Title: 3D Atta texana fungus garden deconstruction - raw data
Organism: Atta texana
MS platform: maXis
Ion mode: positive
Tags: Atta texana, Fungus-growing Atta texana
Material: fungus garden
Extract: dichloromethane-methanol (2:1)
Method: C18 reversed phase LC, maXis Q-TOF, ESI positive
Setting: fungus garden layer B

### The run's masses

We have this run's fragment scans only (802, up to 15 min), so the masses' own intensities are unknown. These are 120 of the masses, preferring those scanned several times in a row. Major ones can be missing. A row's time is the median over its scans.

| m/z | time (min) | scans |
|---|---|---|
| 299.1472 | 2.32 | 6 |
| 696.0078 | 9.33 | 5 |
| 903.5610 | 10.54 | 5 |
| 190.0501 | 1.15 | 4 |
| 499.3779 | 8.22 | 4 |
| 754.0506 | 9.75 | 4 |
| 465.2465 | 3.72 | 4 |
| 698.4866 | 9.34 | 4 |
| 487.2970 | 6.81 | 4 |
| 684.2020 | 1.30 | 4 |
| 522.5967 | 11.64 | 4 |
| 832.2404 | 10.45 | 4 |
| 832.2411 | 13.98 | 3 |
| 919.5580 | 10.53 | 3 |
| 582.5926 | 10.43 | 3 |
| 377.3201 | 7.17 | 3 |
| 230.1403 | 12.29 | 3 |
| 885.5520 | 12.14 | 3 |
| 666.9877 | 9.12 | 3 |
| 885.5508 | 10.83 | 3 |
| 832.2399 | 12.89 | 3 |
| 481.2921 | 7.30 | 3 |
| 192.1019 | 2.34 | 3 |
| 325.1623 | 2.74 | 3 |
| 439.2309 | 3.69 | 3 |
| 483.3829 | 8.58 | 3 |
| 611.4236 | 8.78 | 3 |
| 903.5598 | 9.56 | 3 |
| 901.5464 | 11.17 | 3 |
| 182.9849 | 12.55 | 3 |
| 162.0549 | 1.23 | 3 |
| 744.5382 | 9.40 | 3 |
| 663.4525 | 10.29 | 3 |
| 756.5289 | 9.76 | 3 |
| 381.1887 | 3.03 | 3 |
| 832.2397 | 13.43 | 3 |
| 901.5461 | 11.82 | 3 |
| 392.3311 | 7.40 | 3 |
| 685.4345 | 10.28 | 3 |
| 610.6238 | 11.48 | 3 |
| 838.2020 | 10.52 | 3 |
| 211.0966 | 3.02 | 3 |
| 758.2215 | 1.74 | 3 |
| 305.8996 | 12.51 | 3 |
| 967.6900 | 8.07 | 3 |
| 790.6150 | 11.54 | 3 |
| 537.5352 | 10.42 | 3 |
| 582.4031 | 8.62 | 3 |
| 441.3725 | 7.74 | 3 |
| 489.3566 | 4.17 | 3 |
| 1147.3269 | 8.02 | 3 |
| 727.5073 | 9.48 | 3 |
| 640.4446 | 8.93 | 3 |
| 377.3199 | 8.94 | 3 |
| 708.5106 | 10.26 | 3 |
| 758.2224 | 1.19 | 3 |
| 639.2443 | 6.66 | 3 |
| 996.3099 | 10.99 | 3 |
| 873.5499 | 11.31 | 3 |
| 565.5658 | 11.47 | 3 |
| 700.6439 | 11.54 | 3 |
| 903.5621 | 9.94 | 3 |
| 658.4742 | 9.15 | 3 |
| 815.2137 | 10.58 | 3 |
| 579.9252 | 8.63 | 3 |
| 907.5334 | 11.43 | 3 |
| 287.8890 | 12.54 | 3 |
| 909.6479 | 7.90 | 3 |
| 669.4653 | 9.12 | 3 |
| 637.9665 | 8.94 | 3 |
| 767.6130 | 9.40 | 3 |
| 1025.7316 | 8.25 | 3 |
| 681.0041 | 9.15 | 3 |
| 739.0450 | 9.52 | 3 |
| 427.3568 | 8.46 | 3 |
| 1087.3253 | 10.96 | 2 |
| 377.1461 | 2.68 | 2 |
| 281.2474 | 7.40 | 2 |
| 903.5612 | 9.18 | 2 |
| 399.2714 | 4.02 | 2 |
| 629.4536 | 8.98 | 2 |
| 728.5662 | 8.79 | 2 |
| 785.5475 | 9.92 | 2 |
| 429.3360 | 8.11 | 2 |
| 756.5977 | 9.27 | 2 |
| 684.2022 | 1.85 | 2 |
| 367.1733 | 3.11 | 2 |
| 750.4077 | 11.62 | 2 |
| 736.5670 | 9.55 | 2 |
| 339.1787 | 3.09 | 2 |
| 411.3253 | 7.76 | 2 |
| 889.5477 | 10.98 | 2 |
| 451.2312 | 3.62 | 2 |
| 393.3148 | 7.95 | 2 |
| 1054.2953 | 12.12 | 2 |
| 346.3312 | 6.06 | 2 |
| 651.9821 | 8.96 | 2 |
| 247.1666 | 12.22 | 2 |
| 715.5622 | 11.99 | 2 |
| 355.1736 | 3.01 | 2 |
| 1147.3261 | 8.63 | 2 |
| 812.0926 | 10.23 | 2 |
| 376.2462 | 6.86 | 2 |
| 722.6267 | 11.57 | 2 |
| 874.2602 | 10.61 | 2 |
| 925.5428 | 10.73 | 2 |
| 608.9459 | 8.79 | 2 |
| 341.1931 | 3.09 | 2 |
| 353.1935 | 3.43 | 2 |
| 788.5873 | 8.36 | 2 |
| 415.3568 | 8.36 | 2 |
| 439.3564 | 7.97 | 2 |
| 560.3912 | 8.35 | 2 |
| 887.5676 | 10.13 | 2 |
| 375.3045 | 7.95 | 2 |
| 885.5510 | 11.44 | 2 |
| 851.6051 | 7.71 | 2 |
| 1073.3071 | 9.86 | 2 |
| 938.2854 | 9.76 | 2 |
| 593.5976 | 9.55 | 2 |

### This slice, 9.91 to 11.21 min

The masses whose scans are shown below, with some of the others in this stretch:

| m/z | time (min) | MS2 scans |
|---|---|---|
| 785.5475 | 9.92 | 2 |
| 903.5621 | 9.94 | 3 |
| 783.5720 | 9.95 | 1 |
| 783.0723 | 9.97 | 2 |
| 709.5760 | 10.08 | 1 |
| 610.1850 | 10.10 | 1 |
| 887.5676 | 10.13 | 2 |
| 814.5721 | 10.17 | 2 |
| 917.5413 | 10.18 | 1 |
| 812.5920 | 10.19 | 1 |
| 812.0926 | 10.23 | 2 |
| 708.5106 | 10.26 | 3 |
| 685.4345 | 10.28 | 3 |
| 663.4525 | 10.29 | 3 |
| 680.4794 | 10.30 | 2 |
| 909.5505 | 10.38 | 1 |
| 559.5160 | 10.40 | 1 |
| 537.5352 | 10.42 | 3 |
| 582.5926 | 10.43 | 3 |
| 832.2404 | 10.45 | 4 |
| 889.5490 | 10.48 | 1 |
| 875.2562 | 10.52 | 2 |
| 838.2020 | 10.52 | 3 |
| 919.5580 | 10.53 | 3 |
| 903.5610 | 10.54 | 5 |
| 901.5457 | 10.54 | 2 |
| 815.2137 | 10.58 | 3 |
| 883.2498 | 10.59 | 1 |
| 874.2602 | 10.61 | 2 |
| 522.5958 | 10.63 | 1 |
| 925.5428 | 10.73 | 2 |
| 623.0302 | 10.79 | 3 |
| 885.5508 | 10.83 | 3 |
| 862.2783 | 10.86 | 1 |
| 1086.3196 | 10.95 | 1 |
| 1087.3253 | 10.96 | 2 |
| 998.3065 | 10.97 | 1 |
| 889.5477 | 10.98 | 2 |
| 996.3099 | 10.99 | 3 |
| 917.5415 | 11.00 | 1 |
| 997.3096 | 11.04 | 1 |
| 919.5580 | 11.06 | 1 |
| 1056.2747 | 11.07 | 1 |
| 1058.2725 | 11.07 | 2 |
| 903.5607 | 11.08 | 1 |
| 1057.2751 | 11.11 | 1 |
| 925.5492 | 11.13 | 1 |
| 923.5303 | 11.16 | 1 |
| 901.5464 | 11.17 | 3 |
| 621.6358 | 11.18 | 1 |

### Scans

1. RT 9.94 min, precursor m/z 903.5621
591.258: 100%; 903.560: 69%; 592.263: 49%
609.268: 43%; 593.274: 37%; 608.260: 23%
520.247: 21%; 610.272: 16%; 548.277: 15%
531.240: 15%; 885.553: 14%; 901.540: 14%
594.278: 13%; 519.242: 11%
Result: C55H75N4O7+; most likely C55H74N4O7 as [M+H]+. No structure assigned. Confidence 0.86. Likely class: Tetrapyrroles and derivatives.
Assigned peaks:
  903.560 = C55H75N4O7+ (precursor)
  885.553 = C55H73N4O6+ (loss of H2O)
  609.268 = C35H37N4O6+
  608.260 = C35H36N4O6+•
  593.274 = C35H37N4O5+
  591.258 = C35H35N4O5+
  531.240 = C33H31N4O3+
  520.247 = C34H34NO4+
  519.242 = C34H33NO4+•

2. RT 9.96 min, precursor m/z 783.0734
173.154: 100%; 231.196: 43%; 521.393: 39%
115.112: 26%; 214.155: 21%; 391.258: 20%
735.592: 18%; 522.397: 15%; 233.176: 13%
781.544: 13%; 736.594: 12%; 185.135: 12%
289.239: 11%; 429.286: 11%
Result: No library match. Formula: undetermined. Fragments with one fitting formula: 173.154 C10H21O2+, 115.112 C7H15O+.

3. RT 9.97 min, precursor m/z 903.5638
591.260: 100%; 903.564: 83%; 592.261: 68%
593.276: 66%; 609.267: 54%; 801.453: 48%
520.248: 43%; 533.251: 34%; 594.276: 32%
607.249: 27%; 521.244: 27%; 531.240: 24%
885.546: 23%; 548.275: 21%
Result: C55H75N4O7+; most likely C55H74N4O7 as [M+H]+. No structure assigned. Confidence 0.80.
Assigned peaks:
  903.564 = C55H75N4O7+ (precursor)
  593.276 = C35H37N4O5+
  591.260 = C35H35N4O5+
  548.275 = C31H38N3O6+
  533.251 = C32H37O7+
  531.240 = C33H31N4O3+
  521.244 = C33H33N2O4+
  520.248 = C34H34NO4+

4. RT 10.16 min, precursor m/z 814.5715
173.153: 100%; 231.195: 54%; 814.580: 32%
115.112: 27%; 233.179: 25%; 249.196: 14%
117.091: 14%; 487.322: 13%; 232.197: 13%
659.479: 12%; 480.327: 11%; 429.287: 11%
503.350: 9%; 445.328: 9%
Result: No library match. Formula: undetermined. Fragments with one fitting formula: 117.091 C6H13O2+, 115.112 C7H15O+.

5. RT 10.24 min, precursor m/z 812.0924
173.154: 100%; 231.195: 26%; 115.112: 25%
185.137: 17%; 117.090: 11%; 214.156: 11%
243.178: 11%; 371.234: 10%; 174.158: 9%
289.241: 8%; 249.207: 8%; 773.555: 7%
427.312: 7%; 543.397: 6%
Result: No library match. Formula: undetermined. Fragments with one fitting formula: 173.154 C10H21O2+, 115.112 C7H15O+.

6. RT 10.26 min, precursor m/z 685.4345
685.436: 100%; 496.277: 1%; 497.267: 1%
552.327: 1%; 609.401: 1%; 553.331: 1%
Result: Tentative composition C42H63NaO4P+. This ion alone may not settle the call.

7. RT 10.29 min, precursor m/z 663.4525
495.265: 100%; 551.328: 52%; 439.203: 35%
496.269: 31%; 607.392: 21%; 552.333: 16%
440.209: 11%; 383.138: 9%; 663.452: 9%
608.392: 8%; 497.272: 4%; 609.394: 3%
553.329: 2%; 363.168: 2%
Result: Putatively Tris(2,4-di-tert-butylphenyl)phosphate (C42H63O4P, [M+H]+): CC(C)(C)c1ccc(OP(=O)(Oc2ccc(C(C)(C)C)cc2C(C)(C)C)Oc2ccc(C(C)(C)C)cc2C(C)(C)C)c(C(C)(C)C)c1 Isomers are not excluded.
Assigned peaks:
  663.452 = C42H64O4P+ (precursor)
  607.392 = C38H56O4P+ (loss of C4H8)
  551.328 = C34H48O4P+
  495.265 = C30H40O4P+
  439.203 = C26H32O4P+

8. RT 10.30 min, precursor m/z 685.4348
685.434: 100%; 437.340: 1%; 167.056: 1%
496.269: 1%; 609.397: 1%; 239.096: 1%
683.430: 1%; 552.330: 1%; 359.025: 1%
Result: Appears at about the same time as scan 7, and together they fit one molecule, C42H63O4P, as [M+H]+ there and [M+Na]+ here. So this ion is probably C42H63NaO4P+.

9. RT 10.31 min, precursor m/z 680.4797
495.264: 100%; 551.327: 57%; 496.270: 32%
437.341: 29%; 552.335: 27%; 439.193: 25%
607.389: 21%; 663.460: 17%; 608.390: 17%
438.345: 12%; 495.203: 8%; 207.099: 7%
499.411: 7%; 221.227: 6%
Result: Appears at about the same time as scan 7, and the two masses fit one molecule, C42H63O4P, as [M+H]+ there and [M+NH4]+ here. [M+NH4]+ of C42H63O4P; best candidate, uncertain: Tris(2,4-di-tert-butylphenyl)phosphate, CC(C)(C)c1ccc(OP(=O)(Oc2ccc(C(C)(C)C)cc2C(C)(C)C)Oc2ccc(C(C)(C)C)cc2C(C)(C)C)c(C(C)(C)C)c1. Confidence 0.61.
Possible structures for C42H63O4P [M+NH4]+ (probability):
  61% Tris(2,4-di-tert-butylphenyl)phosphate, CC(C)(C)c1ccc(OP(=O)(Oc2ccc(C(C)(C)C)cc2C(C)(C)C)Oc2ccc(C(C)(C)C)cc2C(C)(C)C)c(C(C)(C)C)c1
  9% tris(3,5-ditert-butylphenyl) phosphate, CC(C)(C)c1cc(OP(=O)(Oc2cc(C(C)(C)C)cc(C(C)(C)C)c2)Oc2cc(C(C)(C)C)cc(C(C)(C)C)c2)cc(C(C)(C)C)c1
  4% tris(2,5-ditert-butylphenyl) phosphate, CC(C)(C)c1ccc(C(C)(C)C)c(OP(=O)(Oc2cc(C(C)(C)C)ccc2C(C)(C)C)Oc2cc(C(C)(C)C)ccc2C(C)(C)C)c1
  26% other
Assigned peaks:
  607.389 = C38H56O4P+ (loss of C4H11N)
  552.335 = C34H49O4P+•
  551.327 = C34H48O4P+
  495.264 = C30H40O4P+
  221.227 = C16H29+

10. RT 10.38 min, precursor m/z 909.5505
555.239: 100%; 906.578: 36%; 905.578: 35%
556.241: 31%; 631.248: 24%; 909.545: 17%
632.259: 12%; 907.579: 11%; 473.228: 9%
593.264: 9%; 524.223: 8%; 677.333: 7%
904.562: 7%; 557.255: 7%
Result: Tentative composition C55H74N4NaO6+.

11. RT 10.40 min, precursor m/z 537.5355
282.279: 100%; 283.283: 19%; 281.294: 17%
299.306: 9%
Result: Tentatively N-[2-(hexadecanoylamino)ethyl]hexadecanamide, CCCCCCCCCCCCCCCC(=O)NCCNC(=O)CCCCCCCCCCCCCCC or a related isomer (C34H68N2O2, [M+H]+). Confidence 0.68.
Assigned peaks:
  299.306 = C18H39N2O+
  282.279 = C18H36NO+
  281.294 = C18H37N2+

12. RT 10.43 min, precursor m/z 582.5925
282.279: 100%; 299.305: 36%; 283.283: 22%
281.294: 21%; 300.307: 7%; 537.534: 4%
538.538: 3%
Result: [M+NH4]+ of C36H72N2O2; probably N-[2-(hexadecanoylamino)ethyl]octadecanamide, CCCCCCCCCCCCCCCCCC(=O)NCCNC(=O)CCCCCCCCCCCCCCC or a near isomer. Confidence 0.71.
Assigned peaks:
  537.534 = C34H69N2O2+ (loss of C2H7N)
  299.305 = C18H39N2O+
  282.279 = C18H36NO+
  281.294 = C18H37N2+

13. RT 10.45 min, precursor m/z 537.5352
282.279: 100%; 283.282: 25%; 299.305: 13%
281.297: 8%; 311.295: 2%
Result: Tentatively N-[2-(hexadecanoylamino)ethyl]hexadecanamide, CCCCCCCCCCCCCCCC(=O)NCCNC(=O)CCCCCCCCCCCCCCC or a related isomer (C34H68N2O2, [M+H]+). Confidence 0.68.
Assigned peaks:
  299.305 = C18H39N2O+
  282.279 = C18H36NO+

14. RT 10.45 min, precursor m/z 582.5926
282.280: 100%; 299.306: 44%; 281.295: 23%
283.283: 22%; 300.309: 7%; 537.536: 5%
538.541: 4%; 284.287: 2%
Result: [M+NH4]+ of C36H72N2O2; probably N-[2-(hexadecanoylamino)ethyl]octadecanamide, CCCCCCCCCCCCCCCCCC(=O)NCCNC(=O)CCCCCCCCCCCCCCC or a near isomer. Confidence 0.71.
Assigned peaks:
  537.536 = C34H69N2O2+ (loss of C2H7N)
  299.306 = C18H39N2O+
  282.280 = C18H36NO+
  281.295 = C18H37N2+

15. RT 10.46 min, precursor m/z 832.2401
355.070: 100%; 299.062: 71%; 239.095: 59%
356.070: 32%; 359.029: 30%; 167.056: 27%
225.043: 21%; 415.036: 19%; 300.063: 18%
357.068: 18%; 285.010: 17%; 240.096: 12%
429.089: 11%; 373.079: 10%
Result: Likely siloxane background ion. Confidence 0.95.

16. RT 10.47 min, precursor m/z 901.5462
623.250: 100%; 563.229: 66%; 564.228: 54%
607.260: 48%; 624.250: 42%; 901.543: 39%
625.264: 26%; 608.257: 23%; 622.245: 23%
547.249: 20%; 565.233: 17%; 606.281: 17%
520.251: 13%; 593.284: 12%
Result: Tentative composition C55H73N4O7+. A better scan would help confirm this. Confidence 0.72.
Assigned peaks:
  901.543 = C55H73N4O7+ (precursor)
  625.264 = C35H37N4O7+
  623.250 = C35H35N4O7+
  606.281 = C36H38N4O5+•
  563.229 = C33H31N4O5+
  547.249 = C36H35O5+
  520.251 = C37H32N2O+•

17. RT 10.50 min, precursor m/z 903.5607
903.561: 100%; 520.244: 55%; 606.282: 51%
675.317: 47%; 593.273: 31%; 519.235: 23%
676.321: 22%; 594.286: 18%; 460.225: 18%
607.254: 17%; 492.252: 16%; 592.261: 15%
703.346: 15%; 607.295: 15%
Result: C55H75N4O7+; most likely C55H74N4O7 as [M+H]+. No structure assigned. Confidence 0.77.
Assigned peaks:
  903.561 = C55H75N4O7+ (precursor)
  703.346 = C42H47N4O6+
  675.317 = C40H43N4O6+
  607.295 = C38H41NO6+•
  607.254 = C35H35N4O6+
  606.282 = C38H40NO6+
  594.286 = C37H40NO6+
  593.273 = C35H37N4O5+
  520.244 = C29H34N3O6+
  519.235 = C31H35O7+
  492.252 = C33H34NO3+

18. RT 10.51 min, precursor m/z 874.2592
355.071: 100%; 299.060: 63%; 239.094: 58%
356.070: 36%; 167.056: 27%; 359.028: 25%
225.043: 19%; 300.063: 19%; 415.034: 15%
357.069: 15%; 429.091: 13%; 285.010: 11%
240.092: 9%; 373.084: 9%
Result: Likely siloxane background ion. Confidence 0.95.

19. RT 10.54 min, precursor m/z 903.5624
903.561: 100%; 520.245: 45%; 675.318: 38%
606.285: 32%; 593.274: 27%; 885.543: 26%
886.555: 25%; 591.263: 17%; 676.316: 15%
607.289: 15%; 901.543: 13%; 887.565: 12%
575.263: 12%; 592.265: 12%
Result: C55H75N4O7+; most likely C55H74N4O7 as [M+H]+. No structure assigned. Confidence 0.78.
Assigned peaks:
  903.561 = C55H75N4O7+ (precursor)
  886.555 = C55H74N4O6+•
  676.316 = C41H44N2O7+•
  675.318 = C40H43N4O6+
  606.285 = C38H40NO6+
  593.274 = C35H37N4O5+
  592.265 = C35H36N4O5+•
  591.263 = C37H37NO6+•
  575.263 = C35H35N4O4+
  520.245 = C29H34N3O6+

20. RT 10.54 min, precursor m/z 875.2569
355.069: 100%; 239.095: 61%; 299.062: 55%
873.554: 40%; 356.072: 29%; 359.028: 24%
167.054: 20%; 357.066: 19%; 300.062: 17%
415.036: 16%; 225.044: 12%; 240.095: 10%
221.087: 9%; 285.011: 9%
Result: Likely siloxane background ion. Confidence 0.95.

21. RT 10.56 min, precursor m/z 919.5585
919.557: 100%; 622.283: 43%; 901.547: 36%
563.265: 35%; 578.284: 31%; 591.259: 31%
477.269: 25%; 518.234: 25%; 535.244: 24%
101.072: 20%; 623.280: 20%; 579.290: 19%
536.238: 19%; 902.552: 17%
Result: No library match. Formula: undetermined. Mass differences fit H2O to 901.547. Fragments with one fitting formula: 101.072 C4H9N2O+.

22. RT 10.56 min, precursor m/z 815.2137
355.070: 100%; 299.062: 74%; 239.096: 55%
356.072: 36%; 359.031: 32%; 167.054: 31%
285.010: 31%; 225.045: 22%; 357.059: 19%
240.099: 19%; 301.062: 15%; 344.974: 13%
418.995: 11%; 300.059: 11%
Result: Likely siloxane background ion. Confidence 0.95.

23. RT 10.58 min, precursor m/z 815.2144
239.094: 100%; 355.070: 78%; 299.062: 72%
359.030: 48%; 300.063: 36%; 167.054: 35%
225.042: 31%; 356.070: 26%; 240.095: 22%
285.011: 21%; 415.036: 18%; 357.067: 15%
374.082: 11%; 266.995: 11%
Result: Likely siloxane background ion. Confidence 0.95.

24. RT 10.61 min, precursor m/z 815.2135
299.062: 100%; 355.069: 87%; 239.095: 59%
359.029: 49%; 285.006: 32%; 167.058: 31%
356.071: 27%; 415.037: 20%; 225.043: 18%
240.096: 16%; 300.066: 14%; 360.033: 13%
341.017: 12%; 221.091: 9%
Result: Likely siloxane background ion. Confidence 0.95.

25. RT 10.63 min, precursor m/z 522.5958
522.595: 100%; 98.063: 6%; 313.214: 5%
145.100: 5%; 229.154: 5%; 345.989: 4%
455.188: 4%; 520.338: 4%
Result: Tentative composition C36H76N+.

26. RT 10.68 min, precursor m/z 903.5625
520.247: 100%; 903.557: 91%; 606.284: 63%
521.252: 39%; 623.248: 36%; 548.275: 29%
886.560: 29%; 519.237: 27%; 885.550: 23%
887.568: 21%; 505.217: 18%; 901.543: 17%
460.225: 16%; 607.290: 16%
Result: C55H75N4O7+; most likely C55H74N4O7 as [M+H]+. No structure assigned. A better scan would help confirm this. Confidence 0.75.
Assigned peaks:
  903.557 = C55H75N4O7+ (precursor)
  886.560 = C55H74N4O6+•
  885.550 = C55H73N4O6+ (loss of H2O)
  623.248 = C35H35N4O7+
  606.284 = C38H40NO6+
  548.275 = C31H38N3O6+
  520.247 = C34H34NO4+

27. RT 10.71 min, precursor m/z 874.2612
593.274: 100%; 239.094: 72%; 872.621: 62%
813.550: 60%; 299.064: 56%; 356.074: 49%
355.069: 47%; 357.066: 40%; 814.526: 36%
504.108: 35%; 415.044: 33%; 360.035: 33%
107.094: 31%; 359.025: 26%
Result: Likely siloxane background ion. A better scan would help confirm this. Confidence 0.93.

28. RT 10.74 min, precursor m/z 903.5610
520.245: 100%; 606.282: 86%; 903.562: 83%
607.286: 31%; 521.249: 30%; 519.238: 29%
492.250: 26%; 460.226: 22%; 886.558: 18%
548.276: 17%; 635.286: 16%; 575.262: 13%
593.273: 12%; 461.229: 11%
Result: C55H75N4O7+; most likely C55H74N4O7 as [M+H]+. No structure assigned. A better scan would help confirm this. Confidence 0.72.
Assigned peaks:
  903.562 = C55H75N4O7+ (precursor)
  886.558 = C55H74N4O6+•
  635.286 = C37H39N4O6+
  606.282 = C38H40NO6+
  593.273 = C35H37N4O5+
  548.276 = C31H38N3O6+
  520.245 = C29H34N3O6+
  460.226 = C32H30NO2+

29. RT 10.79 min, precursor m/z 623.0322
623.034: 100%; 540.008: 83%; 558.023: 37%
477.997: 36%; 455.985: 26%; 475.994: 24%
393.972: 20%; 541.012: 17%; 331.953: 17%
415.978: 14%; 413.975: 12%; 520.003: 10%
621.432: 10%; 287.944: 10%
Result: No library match. Formula: undetermined.

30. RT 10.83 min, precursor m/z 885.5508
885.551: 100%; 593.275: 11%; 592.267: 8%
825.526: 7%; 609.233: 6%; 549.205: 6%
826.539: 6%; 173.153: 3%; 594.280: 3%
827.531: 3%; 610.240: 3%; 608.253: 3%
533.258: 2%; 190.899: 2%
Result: Tentative composition C55H73N4O6+.

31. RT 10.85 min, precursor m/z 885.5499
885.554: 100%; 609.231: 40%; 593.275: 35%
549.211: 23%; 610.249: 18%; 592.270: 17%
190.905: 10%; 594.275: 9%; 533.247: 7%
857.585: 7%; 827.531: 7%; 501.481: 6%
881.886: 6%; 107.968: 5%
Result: Tentative composition C55H73N4O6+. Confidence 0.58.
Assigned peaks:
  885.554 = C55H73N4O6+ (precursor)
  827.531 = C54H71N2O5+ (loss of CH2N2O)
  594.275 = C41H38O4+•
  593.275 = C35H37N4O5+
  592.270 = C37H38NO6+
  549.211 = C32H29N4O5+

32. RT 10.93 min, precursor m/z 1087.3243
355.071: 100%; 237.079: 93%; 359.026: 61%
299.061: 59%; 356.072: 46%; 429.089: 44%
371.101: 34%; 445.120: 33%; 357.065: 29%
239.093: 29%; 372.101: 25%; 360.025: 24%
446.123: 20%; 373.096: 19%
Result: Likely siloxane background ion. Confidence 0.95.

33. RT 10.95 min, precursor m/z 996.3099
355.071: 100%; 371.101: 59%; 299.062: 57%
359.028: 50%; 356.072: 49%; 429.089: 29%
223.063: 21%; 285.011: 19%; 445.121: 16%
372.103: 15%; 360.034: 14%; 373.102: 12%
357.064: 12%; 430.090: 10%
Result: Likely siloxane background ion. Confidence 0.95.

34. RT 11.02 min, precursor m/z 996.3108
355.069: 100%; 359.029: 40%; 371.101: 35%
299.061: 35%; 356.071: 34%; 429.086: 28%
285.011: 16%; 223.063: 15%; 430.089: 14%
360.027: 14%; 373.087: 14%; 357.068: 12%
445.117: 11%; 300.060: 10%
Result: Likely siloxane background ion. Confidence 0.95.

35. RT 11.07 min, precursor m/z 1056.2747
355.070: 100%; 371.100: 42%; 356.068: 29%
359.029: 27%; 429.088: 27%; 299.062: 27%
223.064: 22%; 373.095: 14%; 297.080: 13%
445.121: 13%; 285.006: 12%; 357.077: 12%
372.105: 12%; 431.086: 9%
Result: Likely siloxane background ion. Confidence 0.95.

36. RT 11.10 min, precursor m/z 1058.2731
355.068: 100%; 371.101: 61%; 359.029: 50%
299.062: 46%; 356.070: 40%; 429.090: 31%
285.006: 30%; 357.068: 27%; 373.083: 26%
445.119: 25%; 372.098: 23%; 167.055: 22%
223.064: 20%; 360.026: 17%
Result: Likely siloxane background ion. Confidence 0.95.

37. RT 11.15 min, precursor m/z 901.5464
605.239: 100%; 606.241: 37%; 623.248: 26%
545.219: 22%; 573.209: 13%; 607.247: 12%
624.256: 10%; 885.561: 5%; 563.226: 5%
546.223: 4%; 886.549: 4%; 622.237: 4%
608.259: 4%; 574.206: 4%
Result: Tentatively C=Cc1c(C)c2cc3nc(c4c5[nH]c(cc6nc(cc1[nH]2)C(C=O)=C6CC)c(C)c5C(=O)C4(O)C(=O)OC)C(CCC(=O)OCC=C(C)CCCC(C)CCCC(C)CCCC(C)C)C3C or a related isomer (C55H72N4O7, [M+H]+). Confidence 0.51.
Assigned peaks:
  624.256 = C35H36N4O7+•
  623.248 = C35H35N4O7+
  605.239 = C35H33N4O6+
  563.226 = C33H31N4O5+
  545.219 = C33H29N4O4+

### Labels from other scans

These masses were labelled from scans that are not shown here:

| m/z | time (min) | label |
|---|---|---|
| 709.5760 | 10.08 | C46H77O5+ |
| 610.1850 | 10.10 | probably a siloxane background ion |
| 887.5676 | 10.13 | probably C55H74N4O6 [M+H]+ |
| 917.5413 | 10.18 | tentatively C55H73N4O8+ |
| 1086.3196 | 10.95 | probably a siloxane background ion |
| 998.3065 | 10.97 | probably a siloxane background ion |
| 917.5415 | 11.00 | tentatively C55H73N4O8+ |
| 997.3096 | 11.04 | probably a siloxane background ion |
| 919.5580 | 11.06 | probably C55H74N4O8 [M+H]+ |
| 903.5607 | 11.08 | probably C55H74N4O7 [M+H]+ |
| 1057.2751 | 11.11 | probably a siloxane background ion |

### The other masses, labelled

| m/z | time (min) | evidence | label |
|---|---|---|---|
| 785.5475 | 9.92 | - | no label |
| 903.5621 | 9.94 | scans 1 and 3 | probably C55H74N4O7 [M+H]+ |
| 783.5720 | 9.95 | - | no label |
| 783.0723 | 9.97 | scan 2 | no label |
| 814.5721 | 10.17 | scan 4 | no label |
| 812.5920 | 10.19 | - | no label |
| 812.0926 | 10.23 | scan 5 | no label |
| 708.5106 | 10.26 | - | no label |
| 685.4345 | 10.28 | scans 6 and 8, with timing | probably [M+Na]+ of the molecule that gives 663.4525 (putatively Tris(2,4-di-tert-butylphenyl)phosphate), usually a lab contaminant |
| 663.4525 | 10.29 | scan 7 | putatively Tris(2,4-di-tert-butylphenyl)phosphate, C42H63O4P [M+H]+, usually a lab contaminant |
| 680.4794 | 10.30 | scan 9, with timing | probably [M+NH4]+ of the molecule that gives 663.4525 (putatively Tris(2,4-di-tert-butylphenyl)phosphate), usually a lab contaminant |
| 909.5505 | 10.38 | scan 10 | tentatively C55H74N4NaO6+ |
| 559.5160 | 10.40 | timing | probably [M+Na]+ of the molecule that gives 537.5352 (tentatively N-[2-(hexadecanoylamino)ethyl]hexadecanamide or an isomer), usually a lab contaminant |
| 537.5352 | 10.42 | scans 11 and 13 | tentatively N-[2-(hexadecanoylamino)ethyl]hexadecanamide or an isomer, C34H68N2O2 [M+H]+, usually a lab contaminant |
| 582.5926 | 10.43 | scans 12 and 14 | likely N-[2-(hexadecanoylamino)ethyl]octadecanamide or an isomer, C36H72N2O2 [M+NH4]+, usually a lab contaminant |
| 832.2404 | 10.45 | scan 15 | probably a siloxane background ion |
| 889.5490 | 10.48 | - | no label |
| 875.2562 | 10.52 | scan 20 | probably a siloxane background ion |
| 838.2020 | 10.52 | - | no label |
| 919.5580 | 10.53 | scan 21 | no label |
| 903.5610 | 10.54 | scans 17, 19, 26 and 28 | probably C55H74N4O7 [M+H]+ |
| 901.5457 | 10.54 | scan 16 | tentatively C55H73N4O7+ |
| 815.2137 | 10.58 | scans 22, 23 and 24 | probably a siloxane background ion |
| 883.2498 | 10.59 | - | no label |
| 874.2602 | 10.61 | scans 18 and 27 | probably a siloxane background ion |
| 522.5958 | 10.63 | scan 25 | tentatively C36H76N+ |
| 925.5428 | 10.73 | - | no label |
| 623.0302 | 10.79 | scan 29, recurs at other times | no label (perhaps background, or a peak's tail) |
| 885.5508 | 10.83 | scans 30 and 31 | tentatively C55H73N4O6+ |
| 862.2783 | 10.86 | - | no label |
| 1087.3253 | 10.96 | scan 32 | probably a siloxane background ion |
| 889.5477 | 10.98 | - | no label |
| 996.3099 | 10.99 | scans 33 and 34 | probably a siloxane background ion |
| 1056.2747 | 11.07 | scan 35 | probably a siloxane background ion |
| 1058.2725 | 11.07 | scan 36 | probably a siloxane background ion |
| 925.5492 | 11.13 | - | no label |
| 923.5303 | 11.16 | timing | probably [M+Na]+ of the molecule that gives 901.5464 (C55H72N4O7) |
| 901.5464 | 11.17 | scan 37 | tentatively C=Cc1c(C)c2cc3nc(c4c5[nH]c(cc6nc(cc1[nH]2)C(C=O)=C6CC)c(C)c5C(=O)C4(O)C(=O)OC)C(CCC(=O)OCC=C(C)CCCC(C)CCCC(C)CCCC(C)C)C3C or an isomer, C55H72N4O7 [M+H]+ |
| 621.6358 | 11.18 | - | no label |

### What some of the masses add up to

- At 10.29 min, 3 masses probably come from one molecule, putatively Tris(2,4-di-tert-butylphenyl)phosphate (C42H63O4P), usually a lab contaminant: 663.4525 [M+H]+, 685.4345 [M+Na]+ and 680.4794 [M+NH4]+.
- At 10.42 min, 2 masses probably come from one molecule, tentatively N-[2-(hexadecanoylamino)ethyl]hexadecanamide or an isomer (C34H68N2O2), usually a lab contaminant: 537.5352 [M+H]+ and 559.5160 [M+Na]+.
- At 11.17 min, 2 masses probably come from one molecule, tentatively C=Cc1c(C)c2cc3nc(c4c5[nH]c(cc6nc(cc1[nH]2)C(C=O)=C6CC)c(C)c5C(=O)C4(O)C(=O)OC)C(CCC(=O)OCC=C(C)CCCC(C)CCCC(C)CCCC(C)C)C3C or an isomer (C55H72N4O7): 901.5464 [M+H]+ and 923.5303 [M+Na]+.